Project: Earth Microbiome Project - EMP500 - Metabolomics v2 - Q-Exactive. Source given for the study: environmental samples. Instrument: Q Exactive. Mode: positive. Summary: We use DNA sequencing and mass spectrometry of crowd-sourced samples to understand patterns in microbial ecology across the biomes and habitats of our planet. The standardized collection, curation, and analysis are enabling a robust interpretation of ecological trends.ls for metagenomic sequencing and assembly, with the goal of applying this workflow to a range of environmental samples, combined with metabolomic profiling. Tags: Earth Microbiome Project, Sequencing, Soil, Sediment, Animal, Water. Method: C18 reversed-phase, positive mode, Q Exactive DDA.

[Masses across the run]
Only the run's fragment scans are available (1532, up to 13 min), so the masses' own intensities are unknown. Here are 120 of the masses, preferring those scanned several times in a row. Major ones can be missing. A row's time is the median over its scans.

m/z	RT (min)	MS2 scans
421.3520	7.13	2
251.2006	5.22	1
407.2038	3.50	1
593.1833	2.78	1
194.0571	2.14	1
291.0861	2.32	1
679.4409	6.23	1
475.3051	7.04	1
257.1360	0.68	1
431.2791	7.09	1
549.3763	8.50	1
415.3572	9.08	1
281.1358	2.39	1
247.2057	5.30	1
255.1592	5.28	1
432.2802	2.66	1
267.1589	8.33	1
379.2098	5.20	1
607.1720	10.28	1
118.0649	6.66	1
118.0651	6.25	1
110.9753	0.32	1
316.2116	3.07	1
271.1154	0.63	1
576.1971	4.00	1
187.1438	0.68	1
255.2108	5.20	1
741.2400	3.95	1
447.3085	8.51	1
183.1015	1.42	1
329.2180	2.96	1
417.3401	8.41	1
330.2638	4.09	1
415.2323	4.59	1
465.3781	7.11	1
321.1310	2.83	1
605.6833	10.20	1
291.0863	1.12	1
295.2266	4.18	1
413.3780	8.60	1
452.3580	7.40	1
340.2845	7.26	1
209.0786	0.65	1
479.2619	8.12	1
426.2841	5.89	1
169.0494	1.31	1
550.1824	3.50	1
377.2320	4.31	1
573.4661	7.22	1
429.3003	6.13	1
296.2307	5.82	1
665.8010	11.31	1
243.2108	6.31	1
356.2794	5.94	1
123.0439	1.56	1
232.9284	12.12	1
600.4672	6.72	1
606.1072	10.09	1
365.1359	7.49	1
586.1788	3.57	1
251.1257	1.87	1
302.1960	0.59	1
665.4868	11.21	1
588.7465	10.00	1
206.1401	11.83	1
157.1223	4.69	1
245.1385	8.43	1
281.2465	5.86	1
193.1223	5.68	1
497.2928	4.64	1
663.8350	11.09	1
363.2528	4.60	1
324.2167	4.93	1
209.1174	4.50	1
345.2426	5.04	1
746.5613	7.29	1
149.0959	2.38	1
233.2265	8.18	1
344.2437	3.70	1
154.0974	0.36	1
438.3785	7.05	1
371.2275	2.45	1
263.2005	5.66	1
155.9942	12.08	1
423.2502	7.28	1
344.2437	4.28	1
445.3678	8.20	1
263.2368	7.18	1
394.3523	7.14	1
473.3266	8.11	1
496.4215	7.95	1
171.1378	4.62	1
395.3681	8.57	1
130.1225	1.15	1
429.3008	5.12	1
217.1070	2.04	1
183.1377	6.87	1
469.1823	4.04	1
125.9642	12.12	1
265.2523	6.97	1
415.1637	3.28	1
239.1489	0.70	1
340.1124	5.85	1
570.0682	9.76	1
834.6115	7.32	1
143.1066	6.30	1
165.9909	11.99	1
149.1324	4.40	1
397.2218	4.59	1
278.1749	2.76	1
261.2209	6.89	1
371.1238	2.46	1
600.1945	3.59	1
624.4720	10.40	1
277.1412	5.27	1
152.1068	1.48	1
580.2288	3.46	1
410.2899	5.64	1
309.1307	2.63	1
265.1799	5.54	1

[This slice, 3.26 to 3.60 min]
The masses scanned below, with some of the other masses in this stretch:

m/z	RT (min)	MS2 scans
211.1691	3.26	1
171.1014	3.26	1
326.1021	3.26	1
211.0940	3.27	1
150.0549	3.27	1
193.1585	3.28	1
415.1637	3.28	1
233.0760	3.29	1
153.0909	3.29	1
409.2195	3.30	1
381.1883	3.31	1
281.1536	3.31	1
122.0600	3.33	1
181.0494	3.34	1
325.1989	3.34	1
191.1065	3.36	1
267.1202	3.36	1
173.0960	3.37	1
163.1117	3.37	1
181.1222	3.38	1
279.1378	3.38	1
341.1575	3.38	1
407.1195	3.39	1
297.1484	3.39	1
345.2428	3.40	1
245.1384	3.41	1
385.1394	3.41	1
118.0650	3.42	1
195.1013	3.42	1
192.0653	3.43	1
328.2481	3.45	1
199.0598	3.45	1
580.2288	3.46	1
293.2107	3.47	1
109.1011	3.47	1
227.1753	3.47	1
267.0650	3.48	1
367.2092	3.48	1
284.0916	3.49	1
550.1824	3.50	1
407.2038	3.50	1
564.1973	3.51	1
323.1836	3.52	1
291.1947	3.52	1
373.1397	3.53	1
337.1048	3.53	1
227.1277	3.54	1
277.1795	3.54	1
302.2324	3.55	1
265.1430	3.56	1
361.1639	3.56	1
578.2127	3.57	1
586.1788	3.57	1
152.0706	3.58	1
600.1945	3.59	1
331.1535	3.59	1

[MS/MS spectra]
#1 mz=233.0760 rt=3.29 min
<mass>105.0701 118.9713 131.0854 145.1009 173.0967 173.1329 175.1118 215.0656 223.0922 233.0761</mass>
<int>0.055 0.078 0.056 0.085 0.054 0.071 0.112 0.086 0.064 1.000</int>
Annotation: Neutral losses: H2O to 215.0656. Fragments with one fitting formula: 145.1009 C11H13+, 131.0854 C10H11+, 105.0701 C8H9+. Formula: undetermined. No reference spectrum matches.

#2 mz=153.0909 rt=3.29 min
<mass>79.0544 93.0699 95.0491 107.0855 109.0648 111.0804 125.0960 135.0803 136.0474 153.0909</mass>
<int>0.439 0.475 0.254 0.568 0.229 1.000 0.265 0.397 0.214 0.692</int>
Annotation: The ion is C9H13O2+. (p = 1.00).
Peak assignments:
153.0909: precursor
135.0803: C9H11O+ loss of H2O
125.0960: C8H13O+ loss of CO
111.0804: C7H11O+ loss of C2H2O
109.0648: C7H9O+ loss of C2H4O
107.0855: C8H11+ loss of CH2O2
95.0491: C6H7O+ loss of C3H6O
93.0699: C7H9+ loss of C2H4O2
79.0544: C6H7+ loss of C3H6O2

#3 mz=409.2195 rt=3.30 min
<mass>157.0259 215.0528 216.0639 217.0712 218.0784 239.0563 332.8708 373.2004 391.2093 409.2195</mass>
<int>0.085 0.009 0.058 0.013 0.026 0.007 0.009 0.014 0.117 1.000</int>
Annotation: Ion formula probably C20H34NaO7+. (p = 0.57).
Candidates for C20H34O7 [M+Na]+, with the chance of each:
0.10 Rhodojaponin VI, CC1(O)CC23CC(O)C4(O)C(C(O)C(O)C4(C)C)C(C)(O)C2CCC1C3O
0.05 Kalmitoxin I, CC1(O)CC23C(O)C1CCC2C(C)(O)C1CC(O)C(C)(C)C1(O)C(O)C3O
0.85 none of these
Peak assignments:
409.2195: precursor
391.2093: C20H32NaO6+ loss of H2O
217.0712: C9H13O6+ loss of C11H21NaO
215.0528: C7H12NaO6+ loss of C13H22O

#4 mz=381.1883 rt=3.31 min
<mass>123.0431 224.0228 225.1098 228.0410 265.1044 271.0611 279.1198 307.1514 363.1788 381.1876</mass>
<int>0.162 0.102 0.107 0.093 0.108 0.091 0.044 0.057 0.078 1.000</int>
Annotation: Neutral losses: H2O to 363.1788. Formula: undetermined. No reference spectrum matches.

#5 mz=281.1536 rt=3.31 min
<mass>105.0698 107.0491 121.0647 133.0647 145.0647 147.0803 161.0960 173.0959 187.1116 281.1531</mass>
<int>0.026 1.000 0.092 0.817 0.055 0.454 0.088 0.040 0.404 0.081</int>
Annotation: The ion is C19H21O2+. (p = 0.98).
Peak assignments:
281.1531: precursor
187.1116: C13H15O+ loss of C6H6O
173.0959: C12H13O+ loss of C7H8O
161.0960: C11H13O+ loss of C8H8O
147.0803: C10H11O+ loss of C9H10O
145.0647: C10H9O+ loss of C9H12O
133.0647: C9H9O+ loss of C10H12O
121.0647: C8H9O+ loss of C11H12O
107.0491: C7H7O+ loss of C12H14O

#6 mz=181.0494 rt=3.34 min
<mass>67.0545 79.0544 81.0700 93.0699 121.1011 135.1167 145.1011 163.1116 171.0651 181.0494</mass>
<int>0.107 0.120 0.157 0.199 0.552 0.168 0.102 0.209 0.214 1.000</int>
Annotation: The ion is C9H9O4+.

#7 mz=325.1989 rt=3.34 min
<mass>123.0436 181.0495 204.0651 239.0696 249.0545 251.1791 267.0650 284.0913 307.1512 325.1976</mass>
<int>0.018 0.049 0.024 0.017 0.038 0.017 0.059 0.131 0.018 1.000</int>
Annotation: Ion formula probably C16H30NaO5+. This ion alone may not settle the call.

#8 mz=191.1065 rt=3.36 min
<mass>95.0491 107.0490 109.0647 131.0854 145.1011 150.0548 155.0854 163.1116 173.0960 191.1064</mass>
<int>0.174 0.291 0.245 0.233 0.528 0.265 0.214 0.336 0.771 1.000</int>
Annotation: The ion is C12H15O2+. (p = 1.00).
Candidates, with the chance of each:
0.09 CCC=Cc1oc(O)c2c1CCC=C2 as [M+H]+
0.05 O=C1CC2CCC(=O)C2CC=CCCO1 as [M+H-H2O]+
0.04 O=C(O)CCCCCCC1=CC=CC1=O as [M+H-H2O]+ (in silico)
0.82 none of these
Peak assignments:
191.1064: precursor
173.0960: C12H13O+ loss of H2O
163.1116: C11H15O+ loss of CO
155.0854: C12H11+ loss of 2 H2O
145.1011: C11H13+ loss of CH2O2
131.0854: C10H11+ loss of C2H4O2
109.0647: C7H9O+ loss of C5H6O
107.0490: C7H7O+ loss of C5H8O
95.0491: C6H7O+ loss of C6H8O

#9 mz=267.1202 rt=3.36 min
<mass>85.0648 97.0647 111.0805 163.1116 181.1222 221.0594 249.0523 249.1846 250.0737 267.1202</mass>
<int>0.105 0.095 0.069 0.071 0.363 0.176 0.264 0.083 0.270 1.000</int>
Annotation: Likely formula C12H20O5 ([M+Na]+, ion C12H20NaO5+). A better scan would help confirm this. (p = 0.70).
Peak assignments:
267.1202: precursor
181.1222: C11H17O2+ loss of CH3NaO3
163.1116: C11H15O+
111.0805: C7H11O+ loss of C5H9NaO4
97.0647: C6H9O+ loss of C6H11NaO4
85.0648: C5H9O+ loss of C7H11NaO4

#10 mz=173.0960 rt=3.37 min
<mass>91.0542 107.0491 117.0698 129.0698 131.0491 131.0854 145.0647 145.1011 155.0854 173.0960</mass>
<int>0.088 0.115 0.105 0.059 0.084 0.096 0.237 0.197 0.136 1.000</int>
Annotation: The ion is C12H13O+. (p = 1.00).
Peak assignments:
173.0960: precursor
155.0854: C12H11+ loss of H2O
145.1011: C11H13+ loss of CO
145.0647: C10H9O+ loss of C2H4
131.0854: C10H11+ loss of C2H2O
131.0491: C9H7O+ loss of C3H6
129.0698: C10H9+ loss of C2H4O
117.0698: C9H9+ loss of C3H4O
107.0491: C7H7O+ loss of C5H6
91.0542: C7H7+ loss of C5H6O

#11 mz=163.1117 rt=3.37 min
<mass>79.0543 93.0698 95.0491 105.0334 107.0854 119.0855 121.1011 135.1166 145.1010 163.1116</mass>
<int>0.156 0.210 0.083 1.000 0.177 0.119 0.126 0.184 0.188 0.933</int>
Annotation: The ion is C11H15O+. (p = 1.00).
Peak assignments:
163.1116: precursor
145.1010: C11H13+ loss of H2O
135.1166: C10H15+ loss of CO
119.0855: C9H11+ loss of C2H4O
107.0854: C8H11+ loss of C3H4O
105.0334: C7H5O+ loss of C4H10
95.0491: C6H7O+ loss of C5H8
93.0698: C7H9+ loss of C4H6O
79.0543: C6H7+ loss of C5H8O

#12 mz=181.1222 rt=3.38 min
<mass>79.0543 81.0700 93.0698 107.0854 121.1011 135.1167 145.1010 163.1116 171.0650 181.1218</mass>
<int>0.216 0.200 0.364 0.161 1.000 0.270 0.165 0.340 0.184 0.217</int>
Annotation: The ion is C11H17O2+. (p = 1.00).
Peak assignments:
181.1218: precursor
163.1116: C11H15O+ loss of H2O
145.1010: C11H13+ loss of 2 H2O
135.1167: C10H15+ loss of CH2O2
107.0854: C8H11+ loss of C3H6O2
93.0698: C7H9+ loss of C4H8O2
81.0700: C6H9+ loss of C5H8O2
79.0543: C6H7+ loss of C5H10O2

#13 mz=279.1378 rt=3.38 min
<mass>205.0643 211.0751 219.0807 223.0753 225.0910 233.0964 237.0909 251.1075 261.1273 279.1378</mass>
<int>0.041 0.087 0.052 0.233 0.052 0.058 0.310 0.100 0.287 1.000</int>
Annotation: The ion is C19H19O2+. (p = 1.00).
Peak assignments:
279.1378: precursor
261.1273: C19H17O+ loss of H2O
251.1075: C17H15O2+ loss of C2H4
237.0909: C16H13O2+ loss of C3H6
233.0964: C17H13O+ loss of C2H6O
225.0910: C15H13O2+ loss of C4H6
223.0753: C15H11O2+ loss of C4H8
219.0807: C16H11O+ loss of C3H8O
211.0751: C14H11O2+ loss of C5H8
205.0643: C15H9O+ loss of C4H10O

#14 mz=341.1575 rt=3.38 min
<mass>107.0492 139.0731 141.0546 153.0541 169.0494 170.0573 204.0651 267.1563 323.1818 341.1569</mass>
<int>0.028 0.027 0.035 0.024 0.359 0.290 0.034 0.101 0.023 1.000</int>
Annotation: Neutral losses: C2H2O3 to 267.1563. Fragments with one fitting formula: 169.0494 C8H9O4+, 141.0546 C7H9O3+, 107.0492 C7H7O+. Candidate ion formulas, none certain: C15H26NaO7+ 0.08. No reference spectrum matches.

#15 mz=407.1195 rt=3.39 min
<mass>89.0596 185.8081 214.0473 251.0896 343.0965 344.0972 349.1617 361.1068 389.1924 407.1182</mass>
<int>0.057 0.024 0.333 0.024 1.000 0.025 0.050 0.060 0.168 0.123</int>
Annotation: Ion formula probably C20H20N2NaO6+. This ion alone may not settle the call.

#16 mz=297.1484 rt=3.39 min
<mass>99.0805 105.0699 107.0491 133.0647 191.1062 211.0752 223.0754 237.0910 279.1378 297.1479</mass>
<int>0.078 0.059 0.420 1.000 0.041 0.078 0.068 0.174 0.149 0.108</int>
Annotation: The ion is C19H21O3+. (p = 1.00).
Peak assignments:
297.1479: precursor
279.1378: C19H19O2+ loss of H2O
237.0910: C16H13O2+ loss of C3H8O
223.0754: C15H11O2+ loss of C4H10O
211.0752: C14H11O2+ loss of C5H10O
191.1062: C12H15O2+ loss of C7H6O
133.0647: C9H9O+ loss of C10H12O2
107.0491: C7H7O+ loss of C12H14O2
105.0699: C8H9+ loss of C11H12O3
99.0805: C6H11O+ loss of C13H10O2

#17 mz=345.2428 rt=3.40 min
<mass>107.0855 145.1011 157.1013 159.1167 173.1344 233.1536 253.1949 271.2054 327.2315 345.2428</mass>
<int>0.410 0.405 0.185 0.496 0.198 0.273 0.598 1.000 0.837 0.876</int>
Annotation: The ion is C22H33O3+. (p = 1.00).
Candidates, with the chance of each:
0.17 Dinorhyocholic acid, CC(C(=O)O)C1CCC2C3C(O)C(O)C4CC(O)CCC4(C)C3CCC12C as [M+H-2H2O]+
0.09 CC1C(=O)OC2CC3C4CCC5CC6OC6CC5(C)C4CCC3(C)C21 as [M+H]+
0.07 CC1C(=O)OC2CC3C4CCC5CC(O)C(O)CC5(C)C4CCC3(C)C21 as [M+H-H2O]+
0.04 CC(C(=O)O)C1CCC2C3CC(=O)C45CC4CCC5(C)C3CCC12C as [M+H]+
0.04 CC1C(=O)OC2CC3C4CCC5CC(=O)CCC5(C)C4CCC3(C)C21 as [M+H]+
0.59 none of these
Peak assignments:
345.2428: precursor
327.2315: C22H31O2+ loss of H2O
271.2054: C19H27O+ loss of C3H6O2
253.1949: C19H25+ loss of C3H8O3
233.1536: C15H21O2+ loss of C7H12O
159.1167: C12H15+ loss of C10H18O3
157.1013: C12H13+ loss of C10H20O3
145.1011: C11H13+
107.0855: C8H11+

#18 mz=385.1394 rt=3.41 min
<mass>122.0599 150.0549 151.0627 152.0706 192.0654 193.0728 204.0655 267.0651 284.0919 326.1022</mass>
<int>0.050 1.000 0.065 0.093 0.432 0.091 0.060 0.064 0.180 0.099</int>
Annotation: Tentatively N-Acetyldopamine dimer-2, CC(=O)NC=Cc1ccc2c(c1)OC(c1ccc(O)c(O)c1)C(NC(C)=O)O2 or a related isomer (C20H20N2O6, [M+H]+). (p = 0.52).
Candidates for C20H20N2O6 [M+H]+, with the chance of each:
0.21 N-Acetyldopamine dimer-2, CC(=O)NC=Cc1ccc2c(c1)OC(c1ccc(O)c(O)c1)C(NC(C)=O)O2
0.21 CC(=O)NC=Cc1ccc2c(c1)OC(NC(C)=O)C(c1ccc(O)c(O)c1)O2
0.04 CC(=O)NC1Oc2ccc(C=C(N)C(C)=O)cc2OC1c1ccc(O)c(O)c1
0.54 none of these
Peak assignments:
326.1022: C18H16NO5+ loss of C2H5NO
284.0919: C16H14NO4+ loss of C4H7NO2
267.0651: C16H11O4+ loss of C4H10N2O2
204.0655: C11H10NO3+ loss of C9H11NO3
192.0654: C10H10NO3+ loss of C10H11NO3
152.0706: C8H10NO2+
150.0549: C8H8NO2+
122.0599: C7H8NO+

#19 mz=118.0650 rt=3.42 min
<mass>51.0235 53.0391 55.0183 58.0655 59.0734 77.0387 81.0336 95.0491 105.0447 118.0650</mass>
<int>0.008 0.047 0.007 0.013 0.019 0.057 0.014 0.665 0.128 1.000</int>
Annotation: Ion formula probably C8H8N+.

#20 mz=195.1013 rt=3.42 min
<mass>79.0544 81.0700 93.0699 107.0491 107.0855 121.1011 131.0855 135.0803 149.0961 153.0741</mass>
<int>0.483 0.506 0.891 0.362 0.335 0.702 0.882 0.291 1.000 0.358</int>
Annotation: The ion is C11H15O3+. (p = 1.00).
Peak assignments:
149.0961: C10H13O+ loss of CH2O2
135.0803: C9H11O+ loss of C2H4O2
131.0855: C10H11+ loss of CH2O2 + H2O
107.0855: C8H11+ loss of C3H4O3
107.0491: C7H7O+ loss of C4H8O2
93.0699: C7H9+ loss of C4H6O3
81.0700: C6H9+ loss of C5H6O3
79.0544: C6H7+ loss of C5H8O3

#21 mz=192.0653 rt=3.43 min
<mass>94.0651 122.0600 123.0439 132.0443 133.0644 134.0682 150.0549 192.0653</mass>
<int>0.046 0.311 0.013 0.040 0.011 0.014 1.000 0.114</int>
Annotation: The ion is C10H10NO3+. (p = 0.99).
Peak assignments:
192.0653: precursor
150.0549: C8H8NO2+ loss of C2H2O
132.0443: C8H6NO+ loss of C2H4O2
122.0600: C7H8NO+ loss of C3H2O2
94.0651: C6H8N+ loss of C4H2O3

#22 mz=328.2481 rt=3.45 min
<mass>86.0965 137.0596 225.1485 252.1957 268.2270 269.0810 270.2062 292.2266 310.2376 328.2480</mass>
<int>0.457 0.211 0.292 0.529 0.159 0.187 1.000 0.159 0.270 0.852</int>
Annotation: The ion is C18H34NO4+. (p = 0.99).
Peak assignments:
328.2480: precursor
310.2376: C18H32NO3+ loss of H2O
292.2266: C18H30NO2+ loss of 2 H2O
270.2062: C15H28NO3+ loss of C3H6O
268.2270: C16H30NO2+ loss of C2H4O2
252.1957: C15H26NO2+ loss of C3H8O2
225.1485: C13H21O3+ loss of C5H13NO
137.0596: C8H9O2+
86.0965: C5H12N+

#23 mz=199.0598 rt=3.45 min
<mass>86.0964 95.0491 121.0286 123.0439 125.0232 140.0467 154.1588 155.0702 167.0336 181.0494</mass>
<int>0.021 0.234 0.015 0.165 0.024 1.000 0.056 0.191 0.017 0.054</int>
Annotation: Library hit: Syringic acid; C9H10O5; [M+H]+; COc1cc(C(=O)O)cc(OC)c1O. No standard was run, so an isomer is possible.
Peak assignments:
181.0494: C9H9O4+ loss of H2O
167.0336: C8H7O4+ loss of CH4O
155.0702: C8H11O3+ loss of CO2
140.0467: C7H8O3+•
125.0232: C6H5O3+ loss of C3H6O2
123.0439: C7H7O2+ loss of C2H4O3
121.0286: C7H5O2+ loss of C2H6O3
95.0491: C6H7O+ loss of C3H4O4

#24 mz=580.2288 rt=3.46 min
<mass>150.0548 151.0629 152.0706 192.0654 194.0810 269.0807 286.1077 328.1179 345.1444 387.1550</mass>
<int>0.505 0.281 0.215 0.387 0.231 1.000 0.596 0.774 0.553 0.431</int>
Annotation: Ion formula probably C30H34N3O9+. (p = 0.55).
Peak assignments:
387.1550: C20H23N2O6+ loss of C10H11NO3
345.1444: C18H21N2O5+
328.1179: C18H18NO5+
286.1077: C16H16NO4+
269.0807: C16H13O4+
194.0810: C10H12NO3+
192.0654: C10H10NO3+
152.0706: C8H10NO2+
151.0629: C8H9NO2+•
150.0548: C8H8NO2+

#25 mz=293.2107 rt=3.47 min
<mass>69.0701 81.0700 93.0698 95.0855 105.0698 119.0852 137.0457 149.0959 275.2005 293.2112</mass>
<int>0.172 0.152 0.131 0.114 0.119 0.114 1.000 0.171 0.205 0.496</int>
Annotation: The ion is C18H29O3+. (p = 1.00). Class: Fatty Acyls.
Peak assignments:
293.2112: precursor
275.2005: C18H27O2+ loss of H2O
149.0959: C10H13O+ loss of C8H16O2
119.0852: C9H11+ loss of C9H18O3
105.0698: C8H9+ loss of C10H20O3
95.0855: C7H11+ loss of C11H18O3
93.0698: C7H9+
81.0700: C6H9+
69.0701: C5H9+

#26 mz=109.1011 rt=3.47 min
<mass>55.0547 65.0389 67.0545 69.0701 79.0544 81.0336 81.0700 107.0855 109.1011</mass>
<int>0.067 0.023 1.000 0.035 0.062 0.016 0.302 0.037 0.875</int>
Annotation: The ion is C8H13+. Possibly formed in the source. (p = 1.00).
Peak assignments:
109.1011: precursor
81.0700: C6H9+ loss of C2H4
79.0544: C6H7+ loss of C2H6
67.0545: C5H7+ loss of C3H6
55.0547: C4H7+ loss of C4H6

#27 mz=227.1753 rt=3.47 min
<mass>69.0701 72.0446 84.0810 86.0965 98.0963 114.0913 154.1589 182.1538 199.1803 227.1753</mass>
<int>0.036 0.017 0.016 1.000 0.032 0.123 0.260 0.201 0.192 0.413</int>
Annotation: The ion is C12H23N2O2+. (p = 1.00). Class: Carboxylic acids and derivatives.
Peak assignments:
227.1753: precursor
199.1803: C11H23N2O+ loss of CO
182.1538: C11H20NO+ loss of CH3NO
154.1589: C10H20N+ loss of C2H3NO2
114.0913: C6H12NO+ loss of C6H11NO
86.0965: C5H12N+ loss of C7H11NO2

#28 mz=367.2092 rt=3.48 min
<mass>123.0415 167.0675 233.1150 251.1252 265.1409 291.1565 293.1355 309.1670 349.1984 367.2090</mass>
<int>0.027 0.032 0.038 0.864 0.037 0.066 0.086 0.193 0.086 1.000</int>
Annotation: Likely formula C18H32O6 ([M+Na]+, ion C18H32NaO6+). (p = 0.88).
Peak assignments:
367.2090: precursor
349.1984: C18H30NaO5+ loss of H2O
309.1670: C15H26NaO5+ loss of C3H6O
293.1355: C14H22NaO5+ loss of C4H10O
291.1565: C15H24NaO4+ loss of C3H8O2
265.1409: C13H22NaO4+ loss of C5H10O2
251.1252: C12H20NaO4+ loss of C6H12O2
233.1150: C12H18NaO3+ loss of C6H14O3

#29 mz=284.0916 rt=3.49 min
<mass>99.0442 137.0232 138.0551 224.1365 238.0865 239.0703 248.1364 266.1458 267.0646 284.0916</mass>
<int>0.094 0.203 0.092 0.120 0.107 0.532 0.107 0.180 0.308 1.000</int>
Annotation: The ion is C16H14NO4+. (p = 0.98).
Peak assignments:
284.0916: precursor
267.0646: C16H11O4+ loss of NH3
239.0703: C15H11O3+ loss of CH3NO
238.0865: C15H12NO2+ loss of CH2O2
138.0551: C7H8NO2+ loss of C9H6O2
137.0232: C7H5O3+ loss of C9H9NO
99.0442: C5H7O2+ loss of C11H7NO2

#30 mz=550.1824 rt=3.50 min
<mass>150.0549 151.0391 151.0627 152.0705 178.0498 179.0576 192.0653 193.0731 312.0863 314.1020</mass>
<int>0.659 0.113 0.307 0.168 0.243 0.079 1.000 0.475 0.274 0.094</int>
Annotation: Fragments with one fitting formula: 152.0705 C8H10NO2+. Formula: undetermined. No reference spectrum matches.

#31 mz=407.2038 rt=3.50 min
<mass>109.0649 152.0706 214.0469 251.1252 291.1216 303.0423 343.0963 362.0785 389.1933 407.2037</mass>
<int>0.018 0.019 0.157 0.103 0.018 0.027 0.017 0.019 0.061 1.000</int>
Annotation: Ion formula probably C20H32NaO7+. (p = 0.58).
Peak assignments:
407.2037: precursor
389.1933: C20H30NaO6+ loss of H2O
251.1252: C12H20NaO4+ loss of C8H12O3
214.0469: C9H10O6+•
109.0649: C7H9O+

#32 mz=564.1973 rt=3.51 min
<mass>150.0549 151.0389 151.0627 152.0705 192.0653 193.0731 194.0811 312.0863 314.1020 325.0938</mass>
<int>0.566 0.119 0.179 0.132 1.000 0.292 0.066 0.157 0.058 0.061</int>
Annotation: Fragments with one fitting formula: 152.0705 C8H10NO2+. Candidate ion formulas, none certain: C29H30N3O9+ 0.23. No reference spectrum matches.

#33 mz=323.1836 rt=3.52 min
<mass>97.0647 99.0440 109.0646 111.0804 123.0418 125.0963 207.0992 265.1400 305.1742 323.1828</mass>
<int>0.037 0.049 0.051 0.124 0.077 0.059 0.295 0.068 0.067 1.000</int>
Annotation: Neutral losses: H2O to 305.1742. Fragments with one fitting formula: 125.0963 C8H13O+, 111.0804 C7H11O+, 109.0646 C7H9O+, 99.0440 C5H7O2+, 97.0647 C6H9O+. Candidate ion formulas, none certain: C16H28NaO5+ 0.17. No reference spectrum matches.

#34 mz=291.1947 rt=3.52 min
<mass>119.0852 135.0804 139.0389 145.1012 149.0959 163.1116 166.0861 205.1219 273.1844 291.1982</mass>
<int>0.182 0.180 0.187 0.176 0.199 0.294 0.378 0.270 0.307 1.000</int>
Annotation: Neutral losses: H2O to 273.1844. Fragments with one fitting formula: 163.1116 C11H15O+, 149.0959 C10H13O+, 145.1012 C11H13+, 139.0389 C7H7O3+, 135.0804 C9H11O+, 119.0852 C9H11+. Formula: undetermined. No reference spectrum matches.

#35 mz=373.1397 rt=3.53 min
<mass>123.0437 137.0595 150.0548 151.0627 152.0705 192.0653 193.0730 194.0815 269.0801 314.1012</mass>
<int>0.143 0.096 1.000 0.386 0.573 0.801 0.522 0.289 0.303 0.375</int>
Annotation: Ion formula probably C19H21N2O6+. (p = 0.76).
Peak assignments:
314.1012: C17H16NO5+ loss of C2H5NO
269.0801: C16H13O4+ loss of C3H8N2O2
194.0815: C10H12NO3+ loss of C9H9NO3
193.0730: C10H11NO3+•
192.0653: C10H10NO3+ loss of C9H11NO3
152.0705: C8H10NO2+
151.0627: C8H9NO2+•
150.0548: C8H8NO2+
137.0595: C8H9O2+
123.0437: C7H7O2+

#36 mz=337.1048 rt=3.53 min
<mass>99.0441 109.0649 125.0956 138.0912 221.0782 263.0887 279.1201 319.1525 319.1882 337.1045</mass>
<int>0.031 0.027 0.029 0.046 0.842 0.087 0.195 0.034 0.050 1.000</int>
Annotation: Ion formula probably C18H18NaO5+. A better scan would help confirm this. (p = 0.69).
Peak assignments:
337.1045: precursor
221.0782: C10H14NaO4+ loss of C8H4O

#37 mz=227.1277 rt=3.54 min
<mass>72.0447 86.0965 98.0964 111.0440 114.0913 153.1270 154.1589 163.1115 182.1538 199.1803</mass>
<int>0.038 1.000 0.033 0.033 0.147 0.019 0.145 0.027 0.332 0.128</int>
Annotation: Fragments with one fitting formula: 86.0965 C5H12N+. Formula: undetermined. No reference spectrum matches.

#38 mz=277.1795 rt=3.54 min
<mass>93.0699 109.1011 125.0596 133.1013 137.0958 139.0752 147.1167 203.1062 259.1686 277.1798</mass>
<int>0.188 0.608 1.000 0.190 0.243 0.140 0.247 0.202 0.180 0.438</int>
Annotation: The ion is C17H25O3+. (p = 1.00).
Peak assignments:
277.1798: precursor
259.1686: C17H23O2+ loss of H2O
203.1062: C13H15O2+ loss of C4H10O
147.1167: C11H15+ loss of C6H10O3
139.0752: C8H11O2+ loss of C9H14O
137.0958: C9H13O+ loss of C8H12O2
133.1013: C10H13+ loss of C7H12O3
125.0596: C7H9O2+ loss of C10H16O
109.1011: C8H13+ loss of C9H12O3
93.0699: C7H9+ loss of C10H16O3

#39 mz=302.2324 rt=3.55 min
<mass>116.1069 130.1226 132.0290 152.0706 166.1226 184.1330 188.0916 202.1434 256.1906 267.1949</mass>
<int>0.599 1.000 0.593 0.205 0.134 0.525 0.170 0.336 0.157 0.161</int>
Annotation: The ion is C16H32NO4+. (p = 0.93).
Peak assignments:
267.1949: C16H27O3+ loss of H2O + NH3
256.1906: C14H26NO3+ loss of C2H6O
202.1434: C10H20NO3+ loss of C6H12O
188.0916: C8H14NO4+ loss of C8H18
184.1330: C10H18NO2+ loss of C6H14O2
166.1226: C10H16NO+
152.0706: C8H10NO2+
132.0290: C4H6NO4+ loss of C12H26
130.1226: C7H16NO+ loss of C9H16O3
116.1069: C6H14NO+ loss of C10H18O3

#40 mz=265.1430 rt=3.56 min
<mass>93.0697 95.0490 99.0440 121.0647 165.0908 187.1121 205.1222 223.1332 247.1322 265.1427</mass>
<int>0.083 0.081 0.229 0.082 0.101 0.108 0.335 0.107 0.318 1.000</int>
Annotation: The ion is C15H21O4+. (p = 1.00).
Peak assignments:
265.1427: precursor
247.1322: C15H19O3+ loss of H2O
223.1332: C13H19O3+ loss of C2H2O
205.1222: C13H17O2+ loss of C2H4O2
187.1121: C13H15O+ loss of C2H6O3
165.0908: C10H13O2+ loss of C5H8O2
121.0647: C8H9O+ loss of C7H12O3
99.0440: C5H7O2+ loss of C10H14O2
95.0490: C6H7O+ loss of C9H14O3
93.0697: C7H9+ loss of C8H12O4

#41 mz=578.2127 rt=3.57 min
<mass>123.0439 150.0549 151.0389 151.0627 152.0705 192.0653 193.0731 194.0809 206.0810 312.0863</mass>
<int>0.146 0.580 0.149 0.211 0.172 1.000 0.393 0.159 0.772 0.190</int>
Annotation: Tentatively CC(=O)NCCc1ccc2c(c1)OC(c1ccc3c(c1)OC(NC(C)=O)C(c1ccc(O)c(O)c1)O3)C(NC(C)=O)O2 or a related isomer (C30H31N3O9, [M+H]+). (p = 0.51). Class: Benzodioxanes.
Candidates for C30H31N3O9 [M+H]+, with the chance of each:
0.11 CC(=O)NCCc1ccc2c(c1)OC(NC(C)=O)C(c1ccc3c(c1)OC(NC(C)=O)C(c1ccc(O)c(O)c1)O3)O2
0.11 CC(=O)NCCc1ccc2c(c1)OC(c1ccc3c(c1)OC(NC(C)=O)C(c1ccc(O)c(O)c1)O3)C(NC(C)=O)O2
0.11 CC(=O)NCCc1ccc2c(c1)OC(c1ccc3c(c1)OC(c1ccc(O)c(O)c1)C(NC(C)=O)O3)C(NC(C)=O)O2
0.10 CC(=O)NCCc1ccc2c(c1)OC(NC(C)=O)C(c1ccc3c(c1)OC(c1ccc(O)c(O)c1)C(NC(C)=O)O3)O2
0.57 none of these
Peak assignments:
312.0863: C17H14NO5+
206.0810: C11H12NO3+
194.0809: C10H12NO3+
193.0731: C10H11NO3+•
192.0653: C10H10NO3+
152.0705: C8H10NO2+
151.0627: C8H9NO2+•
151.0389: C8H7O3+
150.0549: C8H8NO2+
123.0439: C7H7O2+

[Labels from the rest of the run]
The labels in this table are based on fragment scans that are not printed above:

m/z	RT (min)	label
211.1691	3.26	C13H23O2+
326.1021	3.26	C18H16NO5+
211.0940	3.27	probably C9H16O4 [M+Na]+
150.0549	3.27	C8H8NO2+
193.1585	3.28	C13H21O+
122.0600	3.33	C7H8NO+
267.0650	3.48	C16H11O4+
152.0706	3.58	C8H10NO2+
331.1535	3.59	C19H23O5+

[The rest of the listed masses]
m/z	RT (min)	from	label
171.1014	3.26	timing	probably [M+H-H2O]+ of the molecule that gives 211.0940 (C9H16O4)
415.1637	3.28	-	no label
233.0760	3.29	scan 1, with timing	probably [M+2Na-H]+ of the molecule that gives 211.0940 (C9H16O4)
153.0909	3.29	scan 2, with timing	probably [M+H-2H2O]+ of the molecule that gives 211.0940 (C9H16O4)
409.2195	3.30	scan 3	tentatively C20H34NaO7+
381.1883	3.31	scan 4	no label
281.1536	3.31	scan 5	C19H21O2+
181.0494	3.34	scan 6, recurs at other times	probably C9H9O4+ (perhaps background, or a peak's tail)
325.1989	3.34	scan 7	tentatively C16H30NaO5+
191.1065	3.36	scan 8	C12H15O2+
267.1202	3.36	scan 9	probably C12H20O5 [M+Na]+
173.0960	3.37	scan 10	C12H13O+
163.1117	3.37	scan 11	C11H15O+
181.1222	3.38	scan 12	C11H17O2+
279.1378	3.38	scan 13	C19H19O2+
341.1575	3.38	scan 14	no label
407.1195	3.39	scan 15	tentatively C20H20N2NaO6+
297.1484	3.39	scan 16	C19H21O3+
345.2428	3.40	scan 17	C22H33O3+
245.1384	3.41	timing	probably [M+H]+ of the molecule that gives 267.1202 (C12H20O5)
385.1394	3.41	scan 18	tentatively N-Acetyldopamine dimer-2 or an isomer, C20H20N2O6 [M+H]+
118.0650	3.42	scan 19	tentatively C8H8N+
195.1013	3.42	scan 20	C11H15O3+
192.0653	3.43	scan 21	C10H10NO3+
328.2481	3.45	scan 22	C18H34NO4+
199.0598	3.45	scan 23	putatively Syringic acid, C9H10O5 [M+H]+
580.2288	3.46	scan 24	tentatively C30H34N3O9+
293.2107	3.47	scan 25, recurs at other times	C18H29O3+ (perhaps background, or a peak's tail)
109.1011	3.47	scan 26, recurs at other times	C8H13+ (perhaps background, or a peak's tail)
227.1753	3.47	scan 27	C12H23N2O2+
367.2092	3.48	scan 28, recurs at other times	probably C18H32O6 [M+Na]+ (perhaps background, or a peak's tail)
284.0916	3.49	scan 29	C16H14NO4+
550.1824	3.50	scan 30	no label
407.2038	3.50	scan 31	tentatively C20H32NaO7+
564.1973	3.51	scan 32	no label
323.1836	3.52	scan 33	no label
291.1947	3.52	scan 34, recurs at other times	no label (perhaps background, or a peak's tail)
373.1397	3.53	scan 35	tentatively C19H21N2O6+
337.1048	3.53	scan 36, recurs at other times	tentatively C18H18NaO5+ (perhaps background, or a peak's tail)
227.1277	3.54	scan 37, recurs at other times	no label (perhaps background, or a peak's tail)
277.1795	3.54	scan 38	C17H25O3+
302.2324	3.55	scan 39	C16H32NO4+
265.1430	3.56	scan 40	C15H21O4+
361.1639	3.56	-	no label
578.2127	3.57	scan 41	tentatively CC(=O)NCCc1ccc2c(c1)OC(c1ccc3c(c1)OC(NC(C)=O)C(c1ccc(O)c(O)c1)O3)C(NC(C)=O)O2 or an isomer, C30H31N3O9 [M+H]+
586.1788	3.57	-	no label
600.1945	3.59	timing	probably [M+Na]+ of the molecule that gives 578.2127 (C30H31N3O9)

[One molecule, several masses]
- At 3.27 min, 4 masses probably come from one molecule, C9H16O4: 211.0940 [M+Na]+, 171.1014 [M+H-H2O]+, 153.0909 [M+H-2H2O]+ and 233.0760 [M+2Na-H]+.
- At 3.36 min, 2 masses probably come from one molecule, C12H20O5: 267.1202 [M+Na]+ and 245.1384 [M+H]+.
- At 3.57 min, 2 masses probably come from one molecule, tentatively CC(=O)NCCc1ccc2c(c1)OC(c1ccc3c(c1)OC(NC(C)=O)C(c1ccc(O)c(O)c1)O3)C(NC(C)=O)O2 or an isomer (C30H31N3O9): 578.2127 [M+H]+ and 600.1945 [M+Na]+.